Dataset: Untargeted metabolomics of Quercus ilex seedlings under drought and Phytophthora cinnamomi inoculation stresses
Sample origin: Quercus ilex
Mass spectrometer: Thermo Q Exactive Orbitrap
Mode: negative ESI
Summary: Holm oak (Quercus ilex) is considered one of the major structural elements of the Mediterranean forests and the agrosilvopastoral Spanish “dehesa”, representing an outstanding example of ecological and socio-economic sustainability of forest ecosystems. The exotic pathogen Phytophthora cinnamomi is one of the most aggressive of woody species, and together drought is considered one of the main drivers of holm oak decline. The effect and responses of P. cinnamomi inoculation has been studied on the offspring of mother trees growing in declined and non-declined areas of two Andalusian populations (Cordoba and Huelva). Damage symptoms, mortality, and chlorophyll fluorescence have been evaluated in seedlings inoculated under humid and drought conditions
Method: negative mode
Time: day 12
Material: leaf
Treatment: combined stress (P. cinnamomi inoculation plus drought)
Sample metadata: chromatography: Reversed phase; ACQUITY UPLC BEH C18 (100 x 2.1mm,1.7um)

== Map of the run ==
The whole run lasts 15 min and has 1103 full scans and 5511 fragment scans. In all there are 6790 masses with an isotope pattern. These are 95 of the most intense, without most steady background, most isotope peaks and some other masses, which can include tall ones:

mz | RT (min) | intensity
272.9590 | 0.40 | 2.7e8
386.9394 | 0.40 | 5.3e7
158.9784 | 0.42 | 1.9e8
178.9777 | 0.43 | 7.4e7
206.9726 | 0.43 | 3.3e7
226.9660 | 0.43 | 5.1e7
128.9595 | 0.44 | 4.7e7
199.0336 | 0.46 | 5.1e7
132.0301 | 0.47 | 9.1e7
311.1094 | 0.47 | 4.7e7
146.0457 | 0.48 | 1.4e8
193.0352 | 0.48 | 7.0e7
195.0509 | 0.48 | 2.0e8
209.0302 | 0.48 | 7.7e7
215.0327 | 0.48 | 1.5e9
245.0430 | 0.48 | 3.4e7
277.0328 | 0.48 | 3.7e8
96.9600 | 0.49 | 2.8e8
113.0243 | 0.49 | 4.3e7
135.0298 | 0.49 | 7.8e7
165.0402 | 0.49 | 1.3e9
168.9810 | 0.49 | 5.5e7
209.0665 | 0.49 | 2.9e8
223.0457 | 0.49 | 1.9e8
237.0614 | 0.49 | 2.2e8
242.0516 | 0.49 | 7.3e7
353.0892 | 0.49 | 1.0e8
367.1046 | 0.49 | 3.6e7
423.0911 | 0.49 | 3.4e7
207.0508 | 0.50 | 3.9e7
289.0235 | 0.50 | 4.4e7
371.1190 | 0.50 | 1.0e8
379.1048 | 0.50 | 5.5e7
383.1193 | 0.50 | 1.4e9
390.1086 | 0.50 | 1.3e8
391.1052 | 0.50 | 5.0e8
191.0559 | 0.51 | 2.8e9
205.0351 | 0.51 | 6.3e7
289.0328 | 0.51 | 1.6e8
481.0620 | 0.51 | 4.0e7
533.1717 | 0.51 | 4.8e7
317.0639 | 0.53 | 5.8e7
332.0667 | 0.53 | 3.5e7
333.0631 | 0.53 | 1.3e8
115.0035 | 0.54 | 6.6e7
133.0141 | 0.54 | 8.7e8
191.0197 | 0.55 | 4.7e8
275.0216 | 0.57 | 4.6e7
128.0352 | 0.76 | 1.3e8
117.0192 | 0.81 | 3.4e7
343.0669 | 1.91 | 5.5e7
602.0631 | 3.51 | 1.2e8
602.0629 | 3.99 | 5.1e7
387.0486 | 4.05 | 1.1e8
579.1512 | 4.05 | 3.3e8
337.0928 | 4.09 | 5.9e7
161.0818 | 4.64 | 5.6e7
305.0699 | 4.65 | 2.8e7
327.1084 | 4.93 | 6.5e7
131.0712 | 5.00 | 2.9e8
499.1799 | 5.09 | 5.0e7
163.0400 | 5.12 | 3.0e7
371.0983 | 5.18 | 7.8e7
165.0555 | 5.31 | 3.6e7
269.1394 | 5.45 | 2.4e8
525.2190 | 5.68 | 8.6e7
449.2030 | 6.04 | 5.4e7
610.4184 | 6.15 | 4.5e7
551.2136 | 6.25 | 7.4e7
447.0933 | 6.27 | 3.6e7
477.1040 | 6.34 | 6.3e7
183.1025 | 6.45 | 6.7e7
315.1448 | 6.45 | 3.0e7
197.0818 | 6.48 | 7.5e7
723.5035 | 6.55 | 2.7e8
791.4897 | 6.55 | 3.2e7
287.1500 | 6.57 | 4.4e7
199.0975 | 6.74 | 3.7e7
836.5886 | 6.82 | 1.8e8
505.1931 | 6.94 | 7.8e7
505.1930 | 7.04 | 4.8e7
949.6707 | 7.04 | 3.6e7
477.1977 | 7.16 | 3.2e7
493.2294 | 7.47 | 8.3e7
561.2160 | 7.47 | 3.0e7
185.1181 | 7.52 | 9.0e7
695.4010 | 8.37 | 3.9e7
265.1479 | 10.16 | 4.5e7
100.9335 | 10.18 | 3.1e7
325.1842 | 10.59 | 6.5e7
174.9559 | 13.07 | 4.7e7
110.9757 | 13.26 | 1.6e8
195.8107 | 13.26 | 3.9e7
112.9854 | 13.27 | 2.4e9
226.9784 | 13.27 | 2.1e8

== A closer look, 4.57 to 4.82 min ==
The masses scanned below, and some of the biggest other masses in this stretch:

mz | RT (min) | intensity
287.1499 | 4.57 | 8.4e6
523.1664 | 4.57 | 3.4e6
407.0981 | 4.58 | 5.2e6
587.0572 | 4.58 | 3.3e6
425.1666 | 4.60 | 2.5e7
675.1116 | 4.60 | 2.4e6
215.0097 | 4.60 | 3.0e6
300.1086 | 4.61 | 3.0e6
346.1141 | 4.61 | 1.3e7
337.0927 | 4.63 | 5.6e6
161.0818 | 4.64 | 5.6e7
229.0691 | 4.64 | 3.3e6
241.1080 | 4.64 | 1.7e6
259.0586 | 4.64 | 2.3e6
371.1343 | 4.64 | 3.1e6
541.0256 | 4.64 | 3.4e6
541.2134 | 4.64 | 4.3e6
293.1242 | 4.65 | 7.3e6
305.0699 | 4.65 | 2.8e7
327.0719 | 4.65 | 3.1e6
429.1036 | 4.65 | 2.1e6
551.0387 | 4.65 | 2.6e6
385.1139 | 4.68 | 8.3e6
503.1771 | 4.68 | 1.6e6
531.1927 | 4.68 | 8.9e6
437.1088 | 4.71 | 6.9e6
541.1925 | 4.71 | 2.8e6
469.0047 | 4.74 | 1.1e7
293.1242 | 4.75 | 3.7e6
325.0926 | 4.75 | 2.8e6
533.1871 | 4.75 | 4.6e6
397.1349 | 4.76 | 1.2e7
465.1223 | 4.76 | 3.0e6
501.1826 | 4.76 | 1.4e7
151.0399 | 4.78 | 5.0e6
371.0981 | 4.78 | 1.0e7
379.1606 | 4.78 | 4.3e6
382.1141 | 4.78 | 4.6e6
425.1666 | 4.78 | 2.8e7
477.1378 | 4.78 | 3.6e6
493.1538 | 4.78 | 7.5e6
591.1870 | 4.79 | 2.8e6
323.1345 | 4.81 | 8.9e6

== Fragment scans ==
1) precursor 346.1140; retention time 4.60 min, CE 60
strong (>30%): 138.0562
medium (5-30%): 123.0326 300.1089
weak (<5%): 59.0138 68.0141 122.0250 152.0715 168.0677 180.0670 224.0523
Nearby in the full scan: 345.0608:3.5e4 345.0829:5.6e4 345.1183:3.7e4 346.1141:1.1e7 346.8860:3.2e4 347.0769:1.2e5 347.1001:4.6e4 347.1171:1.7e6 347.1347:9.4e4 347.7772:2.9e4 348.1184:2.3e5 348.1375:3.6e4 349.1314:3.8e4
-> The ion is C14H20NO9-.
Peak assignments:
  300.1089 C13H18NO7- (CH2O2 lost)
  180.0670 C9H10NO3- (C5H10O6 lost)
  138.0562 C7H8NO2-
  123.0326 C6H5NO2-•

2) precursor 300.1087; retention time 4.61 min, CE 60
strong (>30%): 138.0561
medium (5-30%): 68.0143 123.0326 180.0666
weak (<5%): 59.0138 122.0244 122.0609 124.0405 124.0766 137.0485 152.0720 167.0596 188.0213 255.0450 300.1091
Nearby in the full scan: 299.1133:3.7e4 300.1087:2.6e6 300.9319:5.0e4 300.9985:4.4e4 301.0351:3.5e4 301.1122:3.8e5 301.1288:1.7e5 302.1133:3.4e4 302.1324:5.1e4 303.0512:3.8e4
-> Comes out with scan 1, whose fragments include this mass, so it may be a piece formed before the scan. Without that clue: The ion is C13H18NO7-.
Peak assignments:
  300.1091 C13H18NO7- (precursor)
  180.0666 C9H10NO3- (C4H8O4 lost)
  138.0561 C7H8NO2- (C6H10O5 lost)
  123.0326 C6H5NO2-•
  122.0244 C6H4NO2- (C7H14O5 lost)
  68.0143 C3H2NO-
  59.0138 C2H3O2-

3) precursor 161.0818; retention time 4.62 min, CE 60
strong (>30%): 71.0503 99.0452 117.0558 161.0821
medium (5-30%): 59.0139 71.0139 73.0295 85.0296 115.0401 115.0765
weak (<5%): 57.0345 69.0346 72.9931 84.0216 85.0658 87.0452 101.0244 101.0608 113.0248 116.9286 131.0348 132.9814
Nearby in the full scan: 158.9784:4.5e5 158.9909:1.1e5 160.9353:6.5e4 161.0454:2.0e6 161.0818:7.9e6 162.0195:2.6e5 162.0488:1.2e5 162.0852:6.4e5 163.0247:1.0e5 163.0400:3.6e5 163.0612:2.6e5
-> The ion is C7H13O4-.
Peak assignments:
  161.0821 C7H13O4- (precursor)
  117.0558 C5H9O3- (C2H4O lost)
  115.0765 C6H11O2- (CH2O2 lost)
  115.0401 C5H7O3- (C2H6O lost)
  99.0452 C5H7O2- (C2H6O2 lost)
  87.0452 C4H7O2- (C3H6O2 lost)
  85.0296 C4H5O2- (C3H8O2 lost)
  73.0295 C3H5O2- (C4H8O2 lost)
  71.0503 C4H7O- (C3H6O3 lost)
  71.0139 C3H3O2- (C4H10O2 lost)
  59.0139 C2H3O2- (C5H10O2 lost)

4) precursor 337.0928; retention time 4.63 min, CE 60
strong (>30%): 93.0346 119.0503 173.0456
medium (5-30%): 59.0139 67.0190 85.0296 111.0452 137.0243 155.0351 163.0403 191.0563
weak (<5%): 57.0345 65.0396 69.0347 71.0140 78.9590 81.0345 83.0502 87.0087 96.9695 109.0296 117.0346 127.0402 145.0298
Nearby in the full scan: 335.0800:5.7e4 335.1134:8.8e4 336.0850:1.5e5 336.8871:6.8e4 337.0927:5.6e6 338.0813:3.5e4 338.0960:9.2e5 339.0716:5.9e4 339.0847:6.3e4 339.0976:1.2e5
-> [M-H]-, C16H18O8, O=C(C=Cc1ccc(O)cc1)OC1C(O)CC(O)(C(=O)O)CC1O, 4-P-Coumaroylquinic acid [level 2]. (Organooxygen compounds).
Peak assignments:
  191.0563 C7H11O6- quinate
  173.0456 C7H9O5- (C9H8O3 lost)
  163.0403 C9H7O3- coumarate
  155.0351 C7H7O4- (C9H10O4 lost)
  137.0243 C7H5O3-
  119.0503 C8H7O-
  111.0452 C6H7O2-
  109.0296 C6H5O2-
  93.0346 C6H5O-
  85.0296 C4H5O2-
  83.0502 C5H7O-
  81.0345 C5H5O-
  71.0140 C3H3O2-
  69.0347 C4H5O-
  67.0190 C4H3O-
  59.0139 C2H3O2- acetate or sugar cross-ring ion
  57.0345 C3H5O-

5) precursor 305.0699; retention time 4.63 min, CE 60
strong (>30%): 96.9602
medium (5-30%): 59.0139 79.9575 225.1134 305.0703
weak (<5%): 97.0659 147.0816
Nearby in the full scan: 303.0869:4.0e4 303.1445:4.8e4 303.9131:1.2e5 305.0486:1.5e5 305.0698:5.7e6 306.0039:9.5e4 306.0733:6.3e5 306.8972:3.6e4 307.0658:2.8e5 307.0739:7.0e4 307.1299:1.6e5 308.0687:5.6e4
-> Likely formula C12H18O7S ([M-H]-, ion C12H17O7S-).
Peak assignments:
  305.0703 C12H17O7S- (precursor)
  225.1134 C12H17O4- (SO3 lost)
  96.9602 HO4S-
  59.0139 C2H3O2-

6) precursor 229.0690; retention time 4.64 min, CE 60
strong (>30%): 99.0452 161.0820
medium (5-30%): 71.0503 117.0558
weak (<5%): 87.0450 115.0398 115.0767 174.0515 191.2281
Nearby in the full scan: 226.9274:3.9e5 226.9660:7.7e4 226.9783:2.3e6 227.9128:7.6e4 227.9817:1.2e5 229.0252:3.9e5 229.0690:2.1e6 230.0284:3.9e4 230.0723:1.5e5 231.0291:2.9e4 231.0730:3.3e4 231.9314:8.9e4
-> The ion is C8H14NaO6-. Another ion of the same compound would help confirm this.
Peak assignments:
  161.0820 C7H13O4- (CHNaO2 lost)
  117.0558 C5H9O3- (C3H5NaO3 lost)
  99.0452 C5H7O2- (C3H7NaO4 lost)
  71.0503 C4H7O- (C4H7NaO5 lost)

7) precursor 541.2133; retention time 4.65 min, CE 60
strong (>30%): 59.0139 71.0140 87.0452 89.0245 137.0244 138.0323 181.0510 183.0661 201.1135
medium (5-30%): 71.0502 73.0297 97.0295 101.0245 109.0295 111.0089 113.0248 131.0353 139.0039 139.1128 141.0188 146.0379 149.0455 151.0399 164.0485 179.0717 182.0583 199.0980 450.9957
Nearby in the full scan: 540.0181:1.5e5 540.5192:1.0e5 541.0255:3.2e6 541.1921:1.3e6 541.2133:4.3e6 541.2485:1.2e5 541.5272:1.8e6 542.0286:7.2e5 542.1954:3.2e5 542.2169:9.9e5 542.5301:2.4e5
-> Tentative composition C22H37O15-. Another ion of the same compound would help confirm this. The spectrum may be mixed.
Peak assignments:
  201.1135 C10H17O4-
  199.0980 C10H15O4-
  183.0661 C9H11O4-
  182.0583 C9H10O4-•
  181.0510 C9H9O4-
  179.0717 C10H11O3-
  151.0399 C8H7O3-
  149.0455 C5H9O5-
  146.0379 C9H6O2-•
  141.0188 C6H5O4-
  139.1128 C9H15O-
  138.0323 C7H6O3-•
  137.0244 C7H5O3-
  131.0353 C5H7O4-
  113.0248 C5H5O3-
  111.0089 C5H3O3-
  109.0295 C6H5O2-
  101.0245 C4H5O3-
  97.0295 C5H5O2-
  89.0245 C3H5O3-
  87.0452 C4H7O2-
  73.0297 C3H5O2-
  71.0502 C4H7O-
  71.0140 C3H3O2-
  59.0139 C2H3O2-

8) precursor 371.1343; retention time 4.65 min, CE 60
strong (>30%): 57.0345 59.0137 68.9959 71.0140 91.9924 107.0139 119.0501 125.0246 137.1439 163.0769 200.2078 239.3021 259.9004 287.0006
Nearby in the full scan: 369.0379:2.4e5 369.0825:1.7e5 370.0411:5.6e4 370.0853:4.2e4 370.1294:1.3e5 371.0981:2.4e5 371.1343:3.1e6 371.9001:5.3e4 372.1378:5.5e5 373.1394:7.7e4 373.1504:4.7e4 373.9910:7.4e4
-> Tentative composition C17H23O9-.
Peak assignments:
  163.0769 C10H11O2-
  125.0246 C6H5O3-
  119.0501 C8H7O-
  71.0140 C3H3O2-
  59.0137 C2H3O2-
  57.0345 C3H5O-

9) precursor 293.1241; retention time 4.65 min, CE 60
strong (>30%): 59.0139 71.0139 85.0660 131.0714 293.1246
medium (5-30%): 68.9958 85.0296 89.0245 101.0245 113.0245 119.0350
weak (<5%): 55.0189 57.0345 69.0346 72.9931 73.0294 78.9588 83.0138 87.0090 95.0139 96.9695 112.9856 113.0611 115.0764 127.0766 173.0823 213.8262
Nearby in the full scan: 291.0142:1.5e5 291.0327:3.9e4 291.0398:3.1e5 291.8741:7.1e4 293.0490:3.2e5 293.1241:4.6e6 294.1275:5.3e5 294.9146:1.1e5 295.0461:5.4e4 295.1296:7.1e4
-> Likely formula C12H22O8 ([M-H]-, ion C12H21O8-).
Peak assignments:
  293.1246 C12H21O8- (precursor)
  131.0714 C6H11O3- (C6H10O5 lost)
  119.0350 C4H7O4- (C8H14O4 lost)
  113.0245 C5H5O3- (C7H16O5 lost)
  101.0245 C4H5O3- (C8H16O5 lost)
  89.0245 C3H5O3-
  85.0660 C5H9O-
  85.0296 C4H5O2-
  71.0139 C3H3O2-
  59.0139 C2H3O2-

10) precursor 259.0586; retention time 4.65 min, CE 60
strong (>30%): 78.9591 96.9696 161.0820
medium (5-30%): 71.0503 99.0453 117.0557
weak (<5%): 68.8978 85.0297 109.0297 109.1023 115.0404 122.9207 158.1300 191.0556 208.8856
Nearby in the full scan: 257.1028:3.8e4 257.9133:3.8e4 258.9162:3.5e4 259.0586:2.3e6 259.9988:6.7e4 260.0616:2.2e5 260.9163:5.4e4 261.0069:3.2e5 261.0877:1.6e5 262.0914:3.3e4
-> Tentative composition C7H16O8P-.
Peak assignments:
  161.0820 C7H13O4- (H3PO4 lost)
  117.0557 C5H9O3- (C2H7O5P lost)
  99.0453 C5H7O2-
  96.9696 H2O4P- (C7H14O4 lost)
  78.9591 O3P- (C7H16O5 lost)
  71.0503 C4H7O- (C3H9O7P lost)

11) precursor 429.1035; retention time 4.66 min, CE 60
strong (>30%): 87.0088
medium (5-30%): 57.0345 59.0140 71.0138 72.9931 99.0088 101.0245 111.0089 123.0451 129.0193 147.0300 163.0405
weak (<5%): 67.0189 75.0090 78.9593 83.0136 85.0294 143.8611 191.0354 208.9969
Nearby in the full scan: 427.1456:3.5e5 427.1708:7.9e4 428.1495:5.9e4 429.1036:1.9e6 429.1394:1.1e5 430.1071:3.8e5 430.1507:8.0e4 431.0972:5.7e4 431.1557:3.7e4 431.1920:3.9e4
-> The ion is C18H21O12-.
Peak assignments:
  191.0354 C10H7O4-
  163.0405 C9H7O3-
  147.0300 C5H7O5-
  129.0193 C5H5O4-
  123.0451 C7H7O2-
  111.0089 C5H3O3-
  101.0245 C4H5O3-
  99.0088 C4H3O3-
  87.0088 C3H3O3-
  72.9931 C2HO3-
  71.0138 C3H3O2-
  67.0189 C4H3O-
  59.0140 C2H3O2-
  57.0345 C3H5O-

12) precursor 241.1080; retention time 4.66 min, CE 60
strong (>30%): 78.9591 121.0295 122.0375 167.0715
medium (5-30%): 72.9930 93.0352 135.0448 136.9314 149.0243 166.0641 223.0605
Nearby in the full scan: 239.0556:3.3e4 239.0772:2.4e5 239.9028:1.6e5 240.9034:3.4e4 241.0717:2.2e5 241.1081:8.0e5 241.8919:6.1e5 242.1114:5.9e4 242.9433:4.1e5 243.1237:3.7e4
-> The ion is C12H17O5-.
Peak assignments:
  167.0715 C9H11O3- (C3H6O2 lost)
  166.0641 C9H10O3-•
  135.0448 C8H7O2- (C4H10O3 lost)
  122.0375 C7H6O2-•
  121.0295 C7H5O2- (C5H12O3 lost)
  93.0352 C6H5O- (C6H12O4 lost)
  72.9930 C2HO3- (C10H16O2 lost)

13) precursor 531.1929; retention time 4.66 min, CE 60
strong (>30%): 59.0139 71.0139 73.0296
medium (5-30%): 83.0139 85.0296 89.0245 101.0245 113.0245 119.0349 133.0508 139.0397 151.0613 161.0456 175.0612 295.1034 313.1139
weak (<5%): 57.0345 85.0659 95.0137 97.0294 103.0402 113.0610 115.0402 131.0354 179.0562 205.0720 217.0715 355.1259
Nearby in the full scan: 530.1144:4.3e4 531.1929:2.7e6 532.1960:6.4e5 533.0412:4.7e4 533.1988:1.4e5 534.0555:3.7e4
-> The ion is C20H35O16-.
Peak assignments:
  355.1259 C13H23O11- (C7H12O5 lost)
  313.1139 C11H21O10-
  295.1034 C11H19O9-
  175.0612 C7H11O5-
  161.0456 C6H9O5-
  151.0613 C5H11O5-
  139.0397 C7H7O3-
  133.0508 C5H9O4-
  119.0349 C4H7O4-
  113.0245 C5H5O3-
  101.0245 C4H5O3-
  89.0245 C3H5O3-
  85.0659 C5H9O-
  85.0296 C4H5O2-
  83.0139 C4H3O2-
  73.0296 C3H5O2-
  71.0139 C3H3O2-
  59.0139 C2H3O2-

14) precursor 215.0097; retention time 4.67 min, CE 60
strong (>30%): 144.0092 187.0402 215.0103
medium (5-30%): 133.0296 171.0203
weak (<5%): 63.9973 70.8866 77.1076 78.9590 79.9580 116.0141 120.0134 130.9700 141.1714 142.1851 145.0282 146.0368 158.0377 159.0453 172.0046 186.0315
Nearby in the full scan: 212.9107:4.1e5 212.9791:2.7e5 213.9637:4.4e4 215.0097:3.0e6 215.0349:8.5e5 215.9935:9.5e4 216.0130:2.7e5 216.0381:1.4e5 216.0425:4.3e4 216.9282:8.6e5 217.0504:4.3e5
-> Tentative composition C10H3N2O4-. The call may need more than this one scan.
Candidates for C10H4N2O4 [M-H]-, with the chance of each:
  31% pyrrolo[3,4-f]isoindole-1,3,5,7-tetrone, O=c1[nH]c(=O)c2cc3c(=O)[nH]c(=O)c3cc12
  6% pyrrolo[3,4-e]isoindole-1,3,6,8-tetrone, O=c1[nH]c(=O)c2c1ccc1c(=O)[nH]c(=O)c12
  4% [1,3]oxazino[4,5-g][3,1]benzoxazine-4,9-dione, O=c1ocnc2cc3c(=O)ocnc3cc12
  4% 3,5-diiminofuro[3,4-f][2]benzofuran-1,7-dione, N=c1oc(=O)c2cc3c(=O)oc(=N)c3cc12
  55% not listed

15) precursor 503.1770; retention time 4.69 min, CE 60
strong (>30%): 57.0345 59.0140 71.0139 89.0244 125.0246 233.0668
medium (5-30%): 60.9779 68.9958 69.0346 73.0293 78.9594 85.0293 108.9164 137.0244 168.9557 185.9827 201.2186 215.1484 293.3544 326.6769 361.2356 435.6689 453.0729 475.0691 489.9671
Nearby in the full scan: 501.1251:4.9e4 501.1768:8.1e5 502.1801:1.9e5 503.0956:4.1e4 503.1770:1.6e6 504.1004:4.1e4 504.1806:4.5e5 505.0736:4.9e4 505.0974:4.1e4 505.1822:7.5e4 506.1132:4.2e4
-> The ion is C22H31O13-.
Peak assignments:
  233.0668 C9H13O7-
  137.0244 C7H5O3-
  125.0246 C6H5O3-
  89.0244 C3H5O3-
  85.0293 C4H5O2-
  73.0293 C3H5O2-
  71.0139 C3H3O2-
  69.0346 C4H5O-
  59.0140 C2H3O2-
  57.0345 C3H5O-

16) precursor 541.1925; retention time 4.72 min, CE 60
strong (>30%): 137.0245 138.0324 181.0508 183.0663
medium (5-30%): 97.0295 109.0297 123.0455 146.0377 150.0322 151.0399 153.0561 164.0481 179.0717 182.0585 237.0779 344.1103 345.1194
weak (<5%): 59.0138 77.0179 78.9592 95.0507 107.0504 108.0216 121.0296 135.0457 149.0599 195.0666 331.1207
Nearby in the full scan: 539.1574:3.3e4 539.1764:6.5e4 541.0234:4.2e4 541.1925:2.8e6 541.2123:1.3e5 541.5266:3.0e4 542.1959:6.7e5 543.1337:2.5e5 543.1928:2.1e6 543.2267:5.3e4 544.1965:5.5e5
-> The ion is C25H33O13-.
Peak assignments:
  345.1194 C15H21O9- (C10H12O4 lost)
  237.0779 C12H13O5-
  195.0666 C10H11O4-
  183.0663 C9H11O4-
  182.0585 C9H10O4-•
  181.0508 C9H9O4-
  179.0717 C10H11O3-
  153.0561 C8H9O3-
  151.0399 C8H7O3-
  146.0377 C9H6O2-•
  138.0324 C7H6O3-•
  137.0245 C7H5O3-
  135.0457 C8H7O2-
  123.0455 C7H7O2-
  109.0297 C6H5O2-
  107.0504 C7H7O-
  97.0295 C5H5O2-

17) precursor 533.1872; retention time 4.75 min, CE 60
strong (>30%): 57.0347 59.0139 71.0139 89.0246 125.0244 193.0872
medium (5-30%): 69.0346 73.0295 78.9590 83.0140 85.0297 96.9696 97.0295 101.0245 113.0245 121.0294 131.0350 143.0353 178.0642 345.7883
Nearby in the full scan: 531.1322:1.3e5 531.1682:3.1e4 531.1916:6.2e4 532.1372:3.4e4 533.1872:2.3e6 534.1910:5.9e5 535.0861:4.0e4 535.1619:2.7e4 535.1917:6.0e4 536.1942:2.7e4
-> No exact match. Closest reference: 2-(4-Hydroxy-3-methoxyphenoxy)-6-[(3,4,5-trihydroxyoxan-2-yl)oxymethyl]oxane-3,4,5-triol, COc1cc(OC2OC(COC3OCC(O)C(O)C3O)C(O)C(O)C2O)ccc1O ([M+HCOO]- 479.1406), shifted by +54.0470 (+C4H6). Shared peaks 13, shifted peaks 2. Ion C23H33O14-, neutral C22H32O12. Treat the relationship as a lead only.
Peak assignments:
  193.0872 C11H13O3-
  178.0642 C10H10O3-•
  143.0353 C6H7O4-
  125.0244 C6H5O3-
  113.0245 C5H5O3-
  101.0245 C4H5O3-
  97.0295 C5H5O2-
  89.0246 C3H5O3-
  85.0297 C4H5O2-
  83.0140 C4H3O2-
  73.0295 C3H5O2-
  71.0139 C3H3O2-
  69.0346 C4H5O-
  59.0139 C2H3O2-
  57.0347 C3H5O-

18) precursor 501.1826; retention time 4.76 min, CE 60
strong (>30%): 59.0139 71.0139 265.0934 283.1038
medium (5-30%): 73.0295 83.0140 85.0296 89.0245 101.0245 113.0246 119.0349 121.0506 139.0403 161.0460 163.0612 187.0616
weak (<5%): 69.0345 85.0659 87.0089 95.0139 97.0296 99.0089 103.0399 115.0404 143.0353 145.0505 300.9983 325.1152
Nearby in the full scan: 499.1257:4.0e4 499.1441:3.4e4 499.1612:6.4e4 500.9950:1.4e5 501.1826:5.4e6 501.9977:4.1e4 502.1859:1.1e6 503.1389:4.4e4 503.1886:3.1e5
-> The ion is C19H33O15-.
Peak assignments:
  283.1038 C10H19O9-
  265.0934 C10H17O8-
  187.0616 C8H11O5-
  163.0612 C6H11O5-
  161.0460 C6H9O5-
  139.0403 C7H7O3-
  121.0506 C4H9O4-
  119.0349 C4H7O4-
  113.0246 C5H5O3-
  101.0245 C4H5O3-
  89.0245 C3H5O3-
  85.0296 C4H5O2-
  83.0140 C4H3O2-
  73.0295 C3H5O2-
  71.0139 C3H3O2-
  59.0139 C2H3O2-

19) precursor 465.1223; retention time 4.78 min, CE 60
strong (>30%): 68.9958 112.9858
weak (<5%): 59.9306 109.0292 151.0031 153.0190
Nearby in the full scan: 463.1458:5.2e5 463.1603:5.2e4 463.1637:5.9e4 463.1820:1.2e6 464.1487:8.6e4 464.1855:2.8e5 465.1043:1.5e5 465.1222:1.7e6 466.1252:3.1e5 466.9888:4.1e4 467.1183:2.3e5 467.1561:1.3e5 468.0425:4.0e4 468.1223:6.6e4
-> Tentative composition C16H26NaO14-. Another ion of the same compound would help confirm this.
Peak assignments:
  112.9858 C2H2NaO4-
  68.9958 CH2NaO2-

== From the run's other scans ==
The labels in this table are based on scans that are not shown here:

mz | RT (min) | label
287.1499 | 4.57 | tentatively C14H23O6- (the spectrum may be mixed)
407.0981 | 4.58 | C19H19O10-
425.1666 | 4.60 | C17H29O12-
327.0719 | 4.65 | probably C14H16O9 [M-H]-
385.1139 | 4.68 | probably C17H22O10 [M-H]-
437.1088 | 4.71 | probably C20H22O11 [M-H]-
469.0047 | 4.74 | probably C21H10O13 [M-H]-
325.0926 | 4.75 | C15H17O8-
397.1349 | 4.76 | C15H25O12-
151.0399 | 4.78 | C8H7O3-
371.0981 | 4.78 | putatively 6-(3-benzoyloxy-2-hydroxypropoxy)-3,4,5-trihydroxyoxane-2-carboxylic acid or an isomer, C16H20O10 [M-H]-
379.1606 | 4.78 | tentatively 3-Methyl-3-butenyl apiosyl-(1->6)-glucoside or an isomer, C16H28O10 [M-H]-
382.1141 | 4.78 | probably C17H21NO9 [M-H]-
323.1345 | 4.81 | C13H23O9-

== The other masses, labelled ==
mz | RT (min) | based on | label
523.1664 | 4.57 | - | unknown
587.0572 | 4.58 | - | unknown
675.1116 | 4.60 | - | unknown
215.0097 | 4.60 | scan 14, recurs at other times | tentatively C10H3N2O4- (perhaps background, or a peak's tail)
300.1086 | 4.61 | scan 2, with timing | C13H18NO7-, probably an in-source fragment of the molecule that gives 346.1141 (C14H20NO9-)
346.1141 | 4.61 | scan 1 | C14H20NO9-
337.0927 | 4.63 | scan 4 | putatively 4-P-Coumaroylquinic acid, C16H18O8 [M-H]-
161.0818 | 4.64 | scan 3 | C7H13O4-
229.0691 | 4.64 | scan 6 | probably C8H14NaO6-
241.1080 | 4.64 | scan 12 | C12H17O5-
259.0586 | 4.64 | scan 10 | tentatively C7H16O8P-
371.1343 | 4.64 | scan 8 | tentatively C17H23O9-
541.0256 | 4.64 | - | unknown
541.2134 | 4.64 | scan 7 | tentatively C22H37O15- (the spectrum may be mixed)
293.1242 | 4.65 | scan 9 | probably C12H22O8 [M-H]-
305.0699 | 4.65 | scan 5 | probably C12H18O7S [M-H]-
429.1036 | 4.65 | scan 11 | C18H21O12-
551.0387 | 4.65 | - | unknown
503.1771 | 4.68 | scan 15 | C22H31O13-
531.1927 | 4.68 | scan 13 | C20H35O16-
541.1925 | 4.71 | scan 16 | C25H33O13-
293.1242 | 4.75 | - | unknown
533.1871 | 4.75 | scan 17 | probably C22H32O12 [M+HCOO]-
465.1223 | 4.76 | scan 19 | tentatively C16H26NaO14-
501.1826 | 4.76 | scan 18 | C19H33O15-
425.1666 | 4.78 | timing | probably [M+HCOO]- of the molecule that gives 379.1606 (tentatively 3-Methyl-3-butenyl apiosyl-(1->6)-glucoside or an isomer)
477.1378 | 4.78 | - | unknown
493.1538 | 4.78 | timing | probably [M+CF3COO]- of the molecule that gives 379.1606 (tentatively 3-Methyl-3-butenyl apiosyl-(1->6)-glucoside or an isomer)
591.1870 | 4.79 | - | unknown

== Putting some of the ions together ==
- At 4.78 min, 3 masses probably come from one molecule, tentatively 3-Methyl-3-butenyl apiosyl-(1->6)-glucoside or an isomer (C16H28O10): 379.1606 [M-H]-, 425.1666 [M+HCOO]- and 493.1538 [M+CF3COO]-.